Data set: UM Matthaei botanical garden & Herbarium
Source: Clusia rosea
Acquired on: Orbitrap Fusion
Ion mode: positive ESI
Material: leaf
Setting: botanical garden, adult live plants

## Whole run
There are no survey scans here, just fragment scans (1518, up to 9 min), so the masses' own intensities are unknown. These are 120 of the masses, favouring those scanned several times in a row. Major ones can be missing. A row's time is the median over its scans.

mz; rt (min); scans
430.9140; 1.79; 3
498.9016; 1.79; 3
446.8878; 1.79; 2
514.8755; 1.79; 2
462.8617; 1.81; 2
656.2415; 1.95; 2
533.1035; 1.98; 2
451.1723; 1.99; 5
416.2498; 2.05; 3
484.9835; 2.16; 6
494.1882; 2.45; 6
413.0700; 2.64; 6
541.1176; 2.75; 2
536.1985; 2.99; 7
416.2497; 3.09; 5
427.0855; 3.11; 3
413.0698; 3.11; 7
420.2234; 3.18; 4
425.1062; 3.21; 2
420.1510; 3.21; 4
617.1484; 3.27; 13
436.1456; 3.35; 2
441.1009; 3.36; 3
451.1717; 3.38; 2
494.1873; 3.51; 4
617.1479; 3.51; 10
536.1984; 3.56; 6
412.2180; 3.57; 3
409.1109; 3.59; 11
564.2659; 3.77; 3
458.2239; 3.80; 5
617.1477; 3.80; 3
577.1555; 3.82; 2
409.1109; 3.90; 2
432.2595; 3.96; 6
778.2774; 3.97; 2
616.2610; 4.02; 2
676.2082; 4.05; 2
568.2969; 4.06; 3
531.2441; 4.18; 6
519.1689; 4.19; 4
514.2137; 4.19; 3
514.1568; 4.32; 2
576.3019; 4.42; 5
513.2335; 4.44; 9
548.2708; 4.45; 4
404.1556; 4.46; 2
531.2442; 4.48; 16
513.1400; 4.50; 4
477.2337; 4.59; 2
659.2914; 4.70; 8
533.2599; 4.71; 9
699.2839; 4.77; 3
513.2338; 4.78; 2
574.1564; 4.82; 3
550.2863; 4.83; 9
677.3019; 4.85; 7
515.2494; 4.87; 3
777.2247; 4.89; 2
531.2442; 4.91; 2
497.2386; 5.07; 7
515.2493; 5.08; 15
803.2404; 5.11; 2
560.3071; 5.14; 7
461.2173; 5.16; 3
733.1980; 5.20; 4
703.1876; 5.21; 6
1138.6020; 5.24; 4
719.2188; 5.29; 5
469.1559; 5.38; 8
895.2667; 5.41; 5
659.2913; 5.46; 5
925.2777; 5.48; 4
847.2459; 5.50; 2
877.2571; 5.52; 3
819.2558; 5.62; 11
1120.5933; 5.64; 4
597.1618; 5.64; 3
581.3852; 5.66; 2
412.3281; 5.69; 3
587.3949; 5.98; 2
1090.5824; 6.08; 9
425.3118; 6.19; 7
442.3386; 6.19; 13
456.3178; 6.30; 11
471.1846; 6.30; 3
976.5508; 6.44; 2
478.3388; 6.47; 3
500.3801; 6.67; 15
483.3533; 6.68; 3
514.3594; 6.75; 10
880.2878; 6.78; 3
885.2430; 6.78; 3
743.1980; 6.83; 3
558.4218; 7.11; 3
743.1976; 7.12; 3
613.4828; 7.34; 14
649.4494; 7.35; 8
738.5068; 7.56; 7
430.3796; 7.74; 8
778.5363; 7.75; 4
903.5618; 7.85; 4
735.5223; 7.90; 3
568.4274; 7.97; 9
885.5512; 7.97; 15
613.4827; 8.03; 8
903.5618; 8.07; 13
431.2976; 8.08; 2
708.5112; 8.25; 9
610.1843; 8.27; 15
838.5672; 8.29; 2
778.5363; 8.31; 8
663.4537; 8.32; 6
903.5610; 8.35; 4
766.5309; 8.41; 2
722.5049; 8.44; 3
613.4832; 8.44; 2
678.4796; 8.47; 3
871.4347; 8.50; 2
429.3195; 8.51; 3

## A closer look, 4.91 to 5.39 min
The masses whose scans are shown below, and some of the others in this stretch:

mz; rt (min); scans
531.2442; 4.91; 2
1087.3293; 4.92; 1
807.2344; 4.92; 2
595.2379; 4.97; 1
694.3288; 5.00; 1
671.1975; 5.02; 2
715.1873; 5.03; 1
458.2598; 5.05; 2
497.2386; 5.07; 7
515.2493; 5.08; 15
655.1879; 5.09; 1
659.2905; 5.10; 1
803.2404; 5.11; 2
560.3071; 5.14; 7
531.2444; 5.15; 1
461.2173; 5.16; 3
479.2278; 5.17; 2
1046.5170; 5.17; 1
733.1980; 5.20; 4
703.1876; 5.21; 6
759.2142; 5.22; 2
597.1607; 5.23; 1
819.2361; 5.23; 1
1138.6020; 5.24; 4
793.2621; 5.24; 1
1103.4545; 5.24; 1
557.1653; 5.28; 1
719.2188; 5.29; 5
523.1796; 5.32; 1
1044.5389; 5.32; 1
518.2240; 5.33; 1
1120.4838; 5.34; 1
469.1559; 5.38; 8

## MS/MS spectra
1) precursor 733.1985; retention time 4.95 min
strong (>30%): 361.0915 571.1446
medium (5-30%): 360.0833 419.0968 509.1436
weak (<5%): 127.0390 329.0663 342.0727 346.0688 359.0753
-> Best formula C34H36O18 as [M+H]+; not identified further.
Peaks: m/z 571.1446 C28H27O13+; m/z 509.1436 C27H25O10+; m/z 419.0968 C20H19O10+; m/z 361.0915 C18H17O8+; m/z 359.0753 C18H15O8+; m/z 329.0663 C17H13O7+

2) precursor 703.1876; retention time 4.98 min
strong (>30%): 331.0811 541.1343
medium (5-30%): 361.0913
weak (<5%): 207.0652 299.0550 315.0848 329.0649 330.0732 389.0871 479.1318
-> Ion formula C33H35O17+; adduct and structure open. Class: Flavonoids.
Peaks: m/z 541.1343 C27H25O12+; m/z 361.0913 C18H17O8+; m/z 331.0811 C17H15O7+; m/z 329.0649 C17H13O7+

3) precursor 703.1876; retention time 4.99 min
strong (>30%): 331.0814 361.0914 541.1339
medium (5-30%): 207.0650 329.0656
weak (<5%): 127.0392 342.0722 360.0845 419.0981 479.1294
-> Ion formula C33H35O17+; adduct and structure open. Class: Flavonoids.
Peaks: m/z 541.1339 C27H25O12+; m/z 361.0914 C18H17O8+; m/z 331.0814 C17H15O7+; m/z 329.0656 C17H13O7+; m/z 207.0650 C11H11O4+

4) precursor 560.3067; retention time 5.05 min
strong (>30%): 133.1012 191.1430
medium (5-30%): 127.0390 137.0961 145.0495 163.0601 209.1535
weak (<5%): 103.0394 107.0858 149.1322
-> C27H46NO11+; most likely C27H42O11 as [M+NH4]+. No structure assigned.
Peaks: m/z 209.1535 C13H21O2+; m/z 191.1430 C13H19O+; m/z 163.0601 C6H11O5+; m/z 145.0495 C6H9O4+; m/z 137.0961 C9H13O+; m/z 133.1012 C10H13+

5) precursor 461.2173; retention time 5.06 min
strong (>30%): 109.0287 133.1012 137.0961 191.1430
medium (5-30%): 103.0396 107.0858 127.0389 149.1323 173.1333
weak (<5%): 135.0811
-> Tentative composition C25H33O8+.
Peaks: m/z 191.1430 C13H19O+; m/z 173.1333 C13H17+; m/z 149.1323 C11H17+; m/z 137.0961 C9H13O+; m/z 135.0811 C9H11O+; m/z 133.1012 C10H13+; m/z 109.0287 C6H5O2+; m/z 107.0858 C8H11+; m/z 103.0396 C4H7O3+

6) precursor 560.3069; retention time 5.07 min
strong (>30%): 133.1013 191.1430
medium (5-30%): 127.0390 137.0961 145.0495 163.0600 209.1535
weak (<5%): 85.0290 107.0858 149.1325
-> C27H46NO11+; most likely C27H42O11 as [M+NH4]+. No structure assigned.
Peaks: m/z 209.1535 C13H21O2+; m/z 191.1430 C13H19O+; m/z 163.0600 C6H11O5+; m/z 149.1325 C11H17+; m/z 145.0495 C6H9O4+; m/z 137.0961 C9H13O+; m/z 133.1013 C10H13+

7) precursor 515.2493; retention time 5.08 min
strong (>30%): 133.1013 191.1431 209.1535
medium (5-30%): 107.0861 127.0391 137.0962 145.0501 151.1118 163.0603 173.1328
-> Ion formula C25H39O11+; adduct and structure open.
Peaks: m/z 209.1535 C13H21O2+; m/z 191.1431 C13H19O+; m/z 173.1328 C13H17+; m/z 163.0603 C6H11O5+; m/z 151.1118 C10H15O+; m/z 145.0501 C6H9O4+; m/z 137.0962 C9H13O+; m/z 133.1013 C10H13+; m/z 107.0861 C8H11+

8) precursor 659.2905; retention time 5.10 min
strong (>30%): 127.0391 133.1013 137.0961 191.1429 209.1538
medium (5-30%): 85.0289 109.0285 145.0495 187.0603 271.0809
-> C31H47O15+; most likely C31H46O15 as [M+H]+. No structure assigned.
Peaks: m/z 271.0809 C12H15O7+; m/z 209.1538 C13H21O2+; m/z 191.1429 C13H19O+; m/z 187.0603 C8H11O5+; m/z 145.0495 C6H9O4+; m/z 137.0961 C9H13O+; m/z 133.1013 C10H13+; m/z 109.0285 C6H5O2+; m/z 85.0289 C4H5O2+

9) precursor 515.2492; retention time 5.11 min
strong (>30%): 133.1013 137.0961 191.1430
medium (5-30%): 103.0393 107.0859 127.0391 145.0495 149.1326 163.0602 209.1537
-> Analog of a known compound (CC1=C(C=CC(C)OC2OC(CO)C(O)C(O)C2OC2OCC(O)(CO)C2O)C(C)(C)CC(=O)C1); mass difference +12.0000, +C. Likely C25H38O11, observed as [M+H]+. The formula is firmer than the structure.
Peaks: m/z 209.1537 C13H21O2+; m/z 191.1430 C13H19O+; m/z 149.1326 C11H17+; m/z 145.0495 C6H9O4+; m/z 137.0961 C9H13O+; m/z 133.1013 C10H13+; m/z 107.0859 C8H11+

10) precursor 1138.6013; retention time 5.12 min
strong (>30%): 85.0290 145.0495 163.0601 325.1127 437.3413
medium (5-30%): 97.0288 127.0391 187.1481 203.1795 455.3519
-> C54H92NO24+; most likely C54H88O24 as [M+NH4]+. No structure assigned. Class: Prenol lipids.
Peaks: m/z 455.3519 C30H47O3+; m/z 437.3413 C30H45O2+; m/z 325.1127 C12H21O10+; m/z 203.1795 C15H23+; m/z 187.1481 C14H19+; m/z 163.0601 C6H11O5+; m/z 145.0495 C6H9O4+; m/z 97.0288 C5H5O2+; m/z 85.0290 C4H5O2+

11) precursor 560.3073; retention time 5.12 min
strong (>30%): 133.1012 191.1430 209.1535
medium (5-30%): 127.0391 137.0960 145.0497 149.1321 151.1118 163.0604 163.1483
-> C27H46NO11+; most likely C27H42O11 as [M+NH4]+. No structure assigned.
Peaks: m/z 209.1535 C13H21O2+; m/z 191.1430 C13H19O+; m/z 163.1483 C12H19+; m/z 163.0604 C6H11O5+; m/z 151.1118 C10H15O+; m/z 149.1321 C11H17+; m/z 145.0497 C6H9O4+; m/z 137.0960 C9H13O+; m/z 133.1012 C10H13+

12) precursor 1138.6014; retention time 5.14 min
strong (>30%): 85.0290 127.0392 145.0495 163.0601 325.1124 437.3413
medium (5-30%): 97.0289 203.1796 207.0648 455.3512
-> C54H92NO24+; most likely C54H88O24 as [M+NH4]+. No structure assigned. Class: Prenol lipids.
Peaks: m/z 455.3512 C30H47O3+; m/z 437.3413 C30H45O2+; m/z 325.1124 C12H21O10+; m/z 207.0648 C11H11O4+; m/z 203.1796 C15H23+; m/z 163.0601 C6H11O5+; m/z 145.0495 C6H9O4+; m/z 97.0289 C5H5O2+; m/z 85.0290 C4H5O2+

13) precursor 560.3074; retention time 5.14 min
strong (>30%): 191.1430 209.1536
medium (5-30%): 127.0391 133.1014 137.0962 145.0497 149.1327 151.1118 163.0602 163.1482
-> C27H46NO11+; most likely C27H42O11 as [M+NH4]+. No structure assigned.
Peaks: m/z 209.1536 C13H21O2+; m/z 191.1430 C13H19O+; m/z 163.1482 C12H19+; m/z 163.0602 C6H11O5+; m/z 151.1118 C10H15O+; m/z 149.1327 C11H17+; m/z 145.0497 C6H9O4+; m/z 137.0962 C9H13O+; m/z 133.1014 C10H13+

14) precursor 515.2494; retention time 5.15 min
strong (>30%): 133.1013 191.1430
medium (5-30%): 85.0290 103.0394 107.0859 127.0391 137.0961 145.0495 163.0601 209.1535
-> Ion formula C25H39O11+; adduct and structure open.
Peaks: m/z 209.1535 C13H21O2+; m/z 191.1430 C13H19O+; m/z 163.0601 C6H11O5+; m/z 145.0495 C6H9O4+; m/z 137.0961 C9H13O+; m/z 133.1013 C10H13+; m/z 107.0859 C8H11+; m/z 103.0394 C4H7O3+; m/z 85.0290 C4H5O2+

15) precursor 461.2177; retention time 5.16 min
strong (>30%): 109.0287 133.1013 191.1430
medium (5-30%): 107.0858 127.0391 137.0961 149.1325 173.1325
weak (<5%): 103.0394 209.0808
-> Tentative composition C25H33O8+.
Peaks: m/z 191.1430 C13H19O+; m/z 173.1325 C13H17+; m/z 149.1325 C11H17+; m/z 137.0961 C9H13O+; m/z 133.1013 C10H13+; m/z 109.0287 C6H5O2+; m/z 107.0858 C8H11+; m/z 103.0394 C4H7O3+

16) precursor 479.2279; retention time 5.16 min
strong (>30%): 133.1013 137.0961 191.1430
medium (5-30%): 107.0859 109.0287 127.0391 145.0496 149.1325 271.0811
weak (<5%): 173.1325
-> Ion formula C25H35O9+; adduct and structure open.
Peaks: m/z 271.0811 C12H15O7+; m/z 191.1430 C13H19O+; m/z 173.1325 C13H17+; m/z 149.1325 C11H17+; m/z 145.0496 C6H9O4+; m/z 137.0961 C9H13O+; m/z 133.1013 C10H13+; m/z 109.0287 C6H5O2+; m/z 107.0859 C8H11+

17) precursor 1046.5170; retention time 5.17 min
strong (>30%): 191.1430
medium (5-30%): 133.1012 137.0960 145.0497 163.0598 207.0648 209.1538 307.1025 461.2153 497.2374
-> Ion formula C50H80NO22+; adduct and structure open. Another ion of the same compound would help confirm this.
Peaks: m/z 497.2374 C25H37O10+; m/z 307.1025 C12H19O9+; m/z 209.1538 C13H21O2+; m/z 207.0648 C11H11O4+; m/z 191.1430 C13H19O+; m/z 163.0598 C6H11O5+; m/z 145.0497 C6H9O4+; m/z 137.0960 C9H13O+; m/z 133.1012 C10H13+

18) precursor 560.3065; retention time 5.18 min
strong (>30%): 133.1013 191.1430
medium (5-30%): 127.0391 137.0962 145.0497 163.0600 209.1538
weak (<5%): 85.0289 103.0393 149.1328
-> C27H46NO11+; most likely C27H42O11 as [M+NH4]+. No structure assigned.
Peaks: m/z 209.1538 C13H21O2+; m/z 191.1430 C13H19O+; m/z 163.0600 C6H11O5+; m/z 145.0497 C6H9O4+; m/z 137.0962 C9H13O+; m/z 133.1013 C10H13+

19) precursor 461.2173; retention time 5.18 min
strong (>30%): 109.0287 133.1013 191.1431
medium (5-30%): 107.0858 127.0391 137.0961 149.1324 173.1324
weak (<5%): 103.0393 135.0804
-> Tentative composition C25H33O8+.
Peaks: m/z 191.1431 C13H19O+; m/z 173.1324 C13H17+; m/z 149.1324 C11H17+; m/z 137.0961 C9H13O+; m/z 133.1013 C10H13+; m/z 109.0287 C6H5O2+; m/z 107.0858 C8H11+; m/z 103.0393 C4H7O3+

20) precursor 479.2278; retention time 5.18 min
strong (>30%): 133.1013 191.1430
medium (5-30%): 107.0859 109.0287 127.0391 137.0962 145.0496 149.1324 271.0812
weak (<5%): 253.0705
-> Ion formula C25H35O9+; adduct and structure open.
Peaks: m/z 271.0812 C12H15O7+; m/z 253.0705 C12H13O6+; m/z 191.1430 C13H19O+; m/z 149.1324 C11H17+; m/z 145.0496 C6H9O4+; m/z 137.0962 C9H13O+; m/z 133.1013 C10H13+; m/z 109.0287 C6H5O2+; m/z 107.0859 C8H11+

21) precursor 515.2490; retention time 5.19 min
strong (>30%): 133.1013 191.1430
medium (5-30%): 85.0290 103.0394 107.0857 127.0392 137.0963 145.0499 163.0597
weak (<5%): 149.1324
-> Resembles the [M+H]+ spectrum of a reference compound (CC1=C(C=CC(C)OC2OC(CO)C(O)C(O)C2OC2OCC(O)(CO)C2O)C(C)(C)CC(=O)C1, m/z 503.2487); the precursor differs by +C. Ion C25H39O11+, neutral C25H38O11. Treat the relationship as a lead only.
Peaks: m/z 191.1430 C13H19O+; m/z 149.1324 C11H17+; m/z 145.0499 C6H9O4+; m/z 137.0963 C9H13O+; m/z 133.1013 C10H13+; m/z 107.0857 C8H11+; m/z 85.0290 C4H5O2+

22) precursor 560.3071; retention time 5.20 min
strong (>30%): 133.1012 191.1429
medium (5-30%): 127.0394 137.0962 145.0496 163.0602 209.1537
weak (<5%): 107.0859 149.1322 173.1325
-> C27H46NO11+; most likely C27H42O11 as [M+NH4]+. No structure assigned.
Peaks: m/z 209.1537 C13H21O2+; m/z 191.1429 C13H19O+; m/z 173.1325 C13H17+; m/z 163.0602 C6H11O5+; m/z 149.1322 C11H17+; m/z 145.0496 C6H9O4+; m/z 137.0962 C9H13O+; m/z 133.1012 C10H13+

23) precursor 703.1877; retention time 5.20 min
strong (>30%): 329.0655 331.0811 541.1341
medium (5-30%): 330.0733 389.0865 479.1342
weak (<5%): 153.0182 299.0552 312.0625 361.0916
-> Ion formula C33H35O17+; adduct and structure open. Class: Flavonoids.
Peaks: m/z 541.1341 C27H25O12+; m/z 479.1342 C26H23O9+; m/z 389.0865 C19H17O9+; m/z 331.0811 C17H15O7+; m/z 329.0655 C17H13O7+; m/z 299.0552 C16H11O6+; m/z 153.0182 C7H5O4+

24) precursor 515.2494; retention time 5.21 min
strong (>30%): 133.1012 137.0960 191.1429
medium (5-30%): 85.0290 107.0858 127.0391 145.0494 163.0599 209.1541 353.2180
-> Ion formula C25H39O11+; adduct and structure open.
Peaks: m/z 353.2180 C16H33O8+; m/z 209.1541 C13H21O2+; m/z 191.1429 C13H19O+; m/z 163.0599 C6H11O5+; m/z 145.0494 C6H9O4+; m/z 137.0960 C9H13O+; m/z 133.1012 C10H13+; m/z 107.0858 C8H11+; m/z 85.0290 C4H5O2+

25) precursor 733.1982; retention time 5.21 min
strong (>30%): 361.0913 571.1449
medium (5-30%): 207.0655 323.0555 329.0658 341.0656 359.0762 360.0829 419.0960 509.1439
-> Formula only (level 4): C34H36O18, [M+H]+.
Peaks: m/z 571.1449 C28H27O13+; m/z 509.1439 C27H25O10+; m/z 419.0960 C20H19O10+; m/z 361.0913 C18H17O8+; m/z 359.0762 C18H15O8+; m/z 341.0656 C18H13O7+; m/z 329.0658 C17H13O7+; m/z 323.0555 C18H11O6+; m/z 207.0655 C11H11O4+

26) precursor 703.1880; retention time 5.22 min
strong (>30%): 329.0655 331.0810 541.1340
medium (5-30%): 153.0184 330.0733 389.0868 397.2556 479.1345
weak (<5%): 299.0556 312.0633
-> Ion formula C33H35O17+; adduct and structure open. Class: Flavonoids.
Peaks: m/z 541.1340 C27H25O12+; m/z 479.1345 C26H23O9+; m/z 389.0868 C19H17O9+; m/z 331.0810 C17H15O7+; m/z 329.0655 C17H13O7+; m/z 153.0184 C7H5O4+

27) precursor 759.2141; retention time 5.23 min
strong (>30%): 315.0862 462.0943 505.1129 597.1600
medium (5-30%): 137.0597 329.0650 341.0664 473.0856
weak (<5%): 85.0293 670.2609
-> Neutral losses: C6H10O5 to 597.1600. Formula candidates: C36H39O18+ 0.89. Top candidate: [M+H]+ of C36H38O18. Assuming C36H39O18+: assigned ions: 597.1600 C30H29O13+, 505.1129 C27H21O10+, 473.0856 C26H17O9+, 341.0664 C18H13O7+, 329.0650 C17H13O7+, 315.0862 C17H15O6+, 137.0597 C8H9O2+, 85.0293 C4H5O2+. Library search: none.

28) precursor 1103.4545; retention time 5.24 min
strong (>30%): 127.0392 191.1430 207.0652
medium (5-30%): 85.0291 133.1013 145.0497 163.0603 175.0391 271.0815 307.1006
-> Fragments with one fitting formula: 163.0603 C6H11O5+, 145.0497 C6H9O4+, 133.1013 C10H13+, 85.0291 C4H5O2+. Commonly read as 163.0603 (hexose oxonium), though other structures fit. No confident formula. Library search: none.

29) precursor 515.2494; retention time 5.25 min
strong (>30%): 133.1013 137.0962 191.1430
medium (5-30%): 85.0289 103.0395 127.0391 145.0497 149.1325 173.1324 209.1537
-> Ion formula C25H39O11+; adduct and structure open.
Peaks: m/z 209.1537 C13H21O2+; m/z 191.1430 C13H19O+; m/z 173.1324 C13H17+; m/z 149.1325 C11H17+; m/z 145.0497 C6H9O4+; m/z 137.0962 C9H13O+; m/z 133.1013 C10H13+; m/z 103.0395 C4H7O3+; m/z 85.0289 C4H5O2+

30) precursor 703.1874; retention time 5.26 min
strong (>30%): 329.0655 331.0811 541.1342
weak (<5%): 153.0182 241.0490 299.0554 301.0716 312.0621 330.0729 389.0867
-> Ion formula C33H35O17+; adduct and structure open. Class: Flavonoids.
Peaks: m/z 541.1342 C27H25O12+; m/z 331.0811 C17H15O7+; m/z 329.0655 C17H13O7+

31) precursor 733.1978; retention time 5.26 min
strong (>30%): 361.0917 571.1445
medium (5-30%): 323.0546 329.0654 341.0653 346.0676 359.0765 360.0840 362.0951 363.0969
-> Formula only (level 4): C34H36O18, [M+H]+.
Peaks: m/z 571.1445 C28H27O13+; m/z 361.0917 C18H17O8+; m/z 359.0765 C18H15O8+; m/z 341.0653 C18H13O7+; m/z 329.0654 C17H13O7+; m/z 323.0546 C18H11O6+

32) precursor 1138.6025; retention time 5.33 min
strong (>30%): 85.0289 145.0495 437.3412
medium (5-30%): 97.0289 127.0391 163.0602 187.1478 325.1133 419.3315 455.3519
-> C54H92NO24+; most likely C54H88O24 as [M+NH4]+. No structure assigned. Class: Prenol lipids.
Peaks: m/z 455.3519 C30H47O3+; m/z 437.3412 C30H45O2+; m/z 419.3315 C30H43O+; m/z 325.1133 C12H21O10+; m/z 187.1478 C14H19+; m/z 163.0602 C6H11O5+; m/z 145.0495 C6H9O4+; m/z 97.0289 C5H5O2+; m/z 85.0289 C4H5O2+

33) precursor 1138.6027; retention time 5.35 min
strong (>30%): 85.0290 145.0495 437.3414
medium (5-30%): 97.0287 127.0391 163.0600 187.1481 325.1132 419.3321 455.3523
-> C54H92NO24+; most likely C54H88O24 as [M+NH4]+. No structure assigned. Class: Prenol lipids.
Peaks: m/z 455.3523 C30H47O3+; m/z 437.3414 C30H45O2+; m/z 419.3321 C30H43O+; m/z 325.1132 C12H21O10+; m/z 187.1481 C14H19+; m/z 163.0600 C6H11O5+; m/z 145.0495 C6H9O4+; m/z 97.0287 C5H5O2+; m/z 85.0290 C4H5O2+

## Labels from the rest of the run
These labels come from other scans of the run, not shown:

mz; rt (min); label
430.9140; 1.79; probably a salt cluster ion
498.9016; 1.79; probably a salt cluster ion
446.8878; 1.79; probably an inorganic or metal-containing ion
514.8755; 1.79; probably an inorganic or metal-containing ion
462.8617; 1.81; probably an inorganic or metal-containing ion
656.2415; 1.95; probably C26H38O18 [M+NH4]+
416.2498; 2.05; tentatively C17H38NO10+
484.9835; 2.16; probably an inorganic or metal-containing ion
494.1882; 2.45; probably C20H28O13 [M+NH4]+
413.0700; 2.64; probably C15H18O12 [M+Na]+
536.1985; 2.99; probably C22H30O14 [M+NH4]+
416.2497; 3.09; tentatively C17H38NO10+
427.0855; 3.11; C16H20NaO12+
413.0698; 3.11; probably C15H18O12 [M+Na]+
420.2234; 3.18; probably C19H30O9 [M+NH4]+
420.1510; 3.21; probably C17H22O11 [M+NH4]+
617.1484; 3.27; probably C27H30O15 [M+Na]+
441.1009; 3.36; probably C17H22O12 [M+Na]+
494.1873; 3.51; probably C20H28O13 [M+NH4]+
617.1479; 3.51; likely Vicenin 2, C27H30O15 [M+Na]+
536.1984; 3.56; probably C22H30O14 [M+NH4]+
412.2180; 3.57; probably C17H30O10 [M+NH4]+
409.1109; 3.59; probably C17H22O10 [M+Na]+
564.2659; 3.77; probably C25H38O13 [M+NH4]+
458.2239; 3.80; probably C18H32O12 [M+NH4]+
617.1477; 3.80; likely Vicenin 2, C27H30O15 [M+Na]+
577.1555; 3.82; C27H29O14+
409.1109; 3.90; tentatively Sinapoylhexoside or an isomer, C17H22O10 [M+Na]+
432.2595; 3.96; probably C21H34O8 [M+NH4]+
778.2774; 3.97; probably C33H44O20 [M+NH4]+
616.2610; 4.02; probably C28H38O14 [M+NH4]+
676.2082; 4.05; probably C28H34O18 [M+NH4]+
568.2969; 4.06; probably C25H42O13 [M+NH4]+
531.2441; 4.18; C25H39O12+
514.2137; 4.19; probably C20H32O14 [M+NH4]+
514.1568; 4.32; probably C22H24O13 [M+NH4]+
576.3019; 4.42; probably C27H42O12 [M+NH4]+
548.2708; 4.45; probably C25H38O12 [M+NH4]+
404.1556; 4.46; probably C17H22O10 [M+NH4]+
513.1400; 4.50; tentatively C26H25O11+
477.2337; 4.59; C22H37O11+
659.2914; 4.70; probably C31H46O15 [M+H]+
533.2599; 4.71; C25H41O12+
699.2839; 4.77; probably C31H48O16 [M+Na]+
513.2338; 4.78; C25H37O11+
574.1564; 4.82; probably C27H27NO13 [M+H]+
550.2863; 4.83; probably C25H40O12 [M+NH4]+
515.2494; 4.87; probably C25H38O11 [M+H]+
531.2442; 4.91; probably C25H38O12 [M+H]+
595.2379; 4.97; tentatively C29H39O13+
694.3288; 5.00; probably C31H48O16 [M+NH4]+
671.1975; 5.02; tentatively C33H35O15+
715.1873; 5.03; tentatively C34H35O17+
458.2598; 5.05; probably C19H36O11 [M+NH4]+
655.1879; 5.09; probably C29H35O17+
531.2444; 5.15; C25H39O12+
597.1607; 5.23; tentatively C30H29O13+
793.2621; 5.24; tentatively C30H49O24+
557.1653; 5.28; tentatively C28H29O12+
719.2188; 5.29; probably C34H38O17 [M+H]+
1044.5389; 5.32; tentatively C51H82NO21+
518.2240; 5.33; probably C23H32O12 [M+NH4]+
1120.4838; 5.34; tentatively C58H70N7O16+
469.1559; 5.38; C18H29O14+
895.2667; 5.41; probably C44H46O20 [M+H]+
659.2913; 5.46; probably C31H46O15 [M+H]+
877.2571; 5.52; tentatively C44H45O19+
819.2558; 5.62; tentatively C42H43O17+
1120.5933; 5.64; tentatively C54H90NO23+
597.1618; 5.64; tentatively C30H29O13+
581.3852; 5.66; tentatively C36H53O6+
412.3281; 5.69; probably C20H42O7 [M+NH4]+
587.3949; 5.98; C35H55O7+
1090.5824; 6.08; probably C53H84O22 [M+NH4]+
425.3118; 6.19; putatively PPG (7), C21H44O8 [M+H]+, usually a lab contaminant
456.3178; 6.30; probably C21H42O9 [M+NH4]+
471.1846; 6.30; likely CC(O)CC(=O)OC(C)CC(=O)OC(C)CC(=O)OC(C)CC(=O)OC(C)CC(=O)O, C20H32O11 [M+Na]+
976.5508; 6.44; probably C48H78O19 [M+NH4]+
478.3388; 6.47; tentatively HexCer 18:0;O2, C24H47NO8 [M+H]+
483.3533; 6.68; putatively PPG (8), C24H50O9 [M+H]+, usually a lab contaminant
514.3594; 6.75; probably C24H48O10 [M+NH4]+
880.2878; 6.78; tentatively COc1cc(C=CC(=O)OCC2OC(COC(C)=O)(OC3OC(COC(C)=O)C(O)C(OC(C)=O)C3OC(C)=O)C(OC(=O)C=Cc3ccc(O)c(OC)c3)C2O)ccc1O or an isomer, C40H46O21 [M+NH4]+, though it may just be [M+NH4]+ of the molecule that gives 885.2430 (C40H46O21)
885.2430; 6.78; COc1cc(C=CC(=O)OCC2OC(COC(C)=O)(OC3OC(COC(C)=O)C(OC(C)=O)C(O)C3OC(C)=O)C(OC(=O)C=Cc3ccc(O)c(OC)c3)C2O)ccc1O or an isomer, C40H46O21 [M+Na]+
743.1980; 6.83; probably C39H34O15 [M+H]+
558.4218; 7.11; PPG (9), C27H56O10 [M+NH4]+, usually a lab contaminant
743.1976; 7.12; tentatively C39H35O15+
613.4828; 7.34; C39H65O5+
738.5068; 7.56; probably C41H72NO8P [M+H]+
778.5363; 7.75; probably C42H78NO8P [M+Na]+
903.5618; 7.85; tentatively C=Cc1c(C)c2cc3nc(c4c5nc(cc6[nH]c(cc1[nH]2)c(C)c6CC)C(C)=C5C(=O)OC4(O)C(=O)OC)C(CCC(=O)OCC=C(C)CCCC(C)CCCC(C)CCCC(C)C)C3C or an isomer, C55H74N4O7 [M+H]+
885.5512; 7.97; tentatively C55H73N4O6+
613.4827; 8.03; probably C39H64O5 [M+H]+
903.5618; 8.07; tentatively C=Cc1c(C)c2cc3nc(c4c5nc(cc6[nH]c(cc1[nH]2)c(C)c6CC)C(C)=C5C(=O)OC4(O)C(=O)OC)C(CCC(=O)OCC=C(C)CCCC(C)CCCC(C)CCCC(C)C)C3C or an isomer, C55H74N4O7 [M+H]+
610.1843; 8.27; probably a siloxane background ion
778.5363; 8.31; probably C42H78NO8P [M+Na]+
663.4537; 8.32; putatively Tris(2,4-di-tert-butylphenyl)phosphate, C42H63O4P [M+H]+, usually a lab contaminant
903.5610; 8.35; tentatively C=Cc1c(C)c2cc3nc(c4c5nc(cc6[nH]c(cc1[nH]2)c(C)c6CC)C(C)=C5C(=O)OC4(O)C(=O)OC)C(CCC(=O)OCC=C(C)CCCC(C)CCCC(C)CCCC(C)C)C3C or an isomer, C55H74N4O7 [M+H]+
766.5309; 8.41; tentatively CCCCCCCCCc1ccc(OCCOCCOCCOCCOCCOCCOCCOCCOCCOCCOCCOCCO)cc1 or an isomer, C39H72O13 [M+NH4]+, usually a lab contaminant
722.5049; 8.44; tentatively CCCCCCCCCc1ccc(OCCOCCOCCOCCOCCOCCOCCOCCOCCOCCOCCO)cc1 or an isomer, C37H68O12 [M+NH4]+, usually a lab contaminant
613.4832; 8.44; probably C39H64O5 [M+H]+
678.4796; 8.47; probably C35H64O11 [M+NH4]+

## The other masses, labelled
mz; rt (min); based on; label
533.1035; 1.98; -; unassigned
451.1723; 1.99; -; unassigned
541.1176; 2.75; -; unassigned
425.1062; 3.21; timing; probably [M+Na]+ of the molecule that gives 420.1510 (C17H22O11)
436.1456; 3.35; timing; probably [M+NH4]+ of the molecule that gives 441.1009 (C17H22O12)
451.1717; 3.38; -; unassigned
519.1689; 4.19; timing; probably [M+Na]+ of the molecule that gives 514.2137 (C20H32O14)
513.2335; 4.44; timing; probably [M+H-H2O]+ of the molecule that gives 548.2708 (C25H38O12)
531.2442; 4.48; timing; probably [M+H]+ of the molecule that gives 548.2708 (C25H38O12)
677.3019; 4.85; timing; probably [M+H]+ of the molecule that gives 699.2839 (C31H48O16)
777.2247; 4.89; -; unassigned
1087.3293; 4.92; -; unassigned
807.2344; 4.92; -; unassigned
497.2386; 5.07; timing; probably [M+H-H2O]+ of the molecule that gives 515.2493 (C25H38O11)
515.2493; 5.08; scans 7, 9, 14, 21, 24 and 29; probably C25H38O11 [M+H]+
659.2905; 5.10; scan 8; probably C31H46O15 [M+H]+
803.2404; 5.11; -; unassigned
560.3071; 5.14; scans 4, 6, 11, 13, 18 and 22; probably C27H42O11 [M+NH4]+
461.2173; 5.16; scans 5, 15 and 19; tentatively C25H33O8+
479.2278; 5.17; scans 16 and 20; C25H35O9+
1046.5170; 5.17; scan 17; probably C50H80NO22+
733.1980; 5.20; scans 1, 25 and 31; probably C34H36O18 [M+H]+
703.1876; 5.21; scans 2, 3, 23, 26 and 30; C33H35O17+
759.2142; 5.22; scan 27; unassigned
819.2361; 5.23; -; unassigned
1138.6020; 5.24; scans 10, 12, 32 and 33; probably C54H88O24 [M+NH4]+
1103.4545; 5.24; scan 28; unassigned
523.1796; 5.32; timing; probably [M+Na]+ of the molecule that gives 518.2240 (C23H32O12)
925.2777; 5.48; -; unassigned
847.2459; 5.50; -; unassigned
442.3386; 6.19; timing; probably [M+NH4]+ of the molecule that gives 425.3118 (putatively PPG (7)), usually a lab contaminant
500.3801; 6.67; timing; probably [M+NH4]+ of the molecule that gives 483.3533 (putatively PPG (8)), usually a lab contaminant
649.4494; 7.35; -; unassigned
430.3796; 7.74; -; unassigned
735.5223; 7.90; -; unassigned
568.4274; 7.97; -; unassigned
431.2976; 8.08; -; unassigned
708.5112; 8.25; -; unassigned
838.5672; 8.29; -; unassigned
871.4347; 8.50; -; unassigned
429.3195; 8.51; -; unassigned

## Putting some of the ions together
- At 3.21 min, 2 masses probably come from one molecule, C17H22O11: 420.1510 [M+NH4]+ and 425.1062 [M+Na]+.
- At 3.36 min, 2 masses probably come from one molecule, C17H22O12: 441.1009 [M+Na]+ and 436.1456 [M+NH4]+.
- At 4.19 min, 2 masses probably come from one molecule, C20H32O14: 514.2137 [M+NH4]+ and 519.1689 [M+Na]+.
- At 4.45 min, 3 masses probably come from one molecule, C25H38O12: 548.2708 [M+NH4]+, 531.2442 [M+H]+ and 513.2335 [M+H-H2O]+.
- At 4.77 min, 2 masses probably come from one molecule, C31H48O16: 699.2839 [M+Na]+ and 677.3019 [M+H]+.
- At 5.08 min, 2 masses probably come from one molecule, C25H38O11: 515.2493 [M+H]+ and 497.2386 [M+H-H2O]+.
- At 5.33 min, 2 masses probably come from one molecule, C23H32O12: 518.2240 [M+NH4]+ and 523.1796 [M+Na]+.
- At 6.19 min, 2 masses probably come from one molecule, putatively PPG (7) (C21H44O8), usually a lab contaminant: 425.3118 [M+H]+ and 442.3386 [M+NH4]+.
- At 6.68 min, 2 masses probably come from one molecule, putatively PPG (8) (C24H50O9), usually a lab contaminant: 483.3533 [M+H]+ and 500.3801 [M+NH4]+.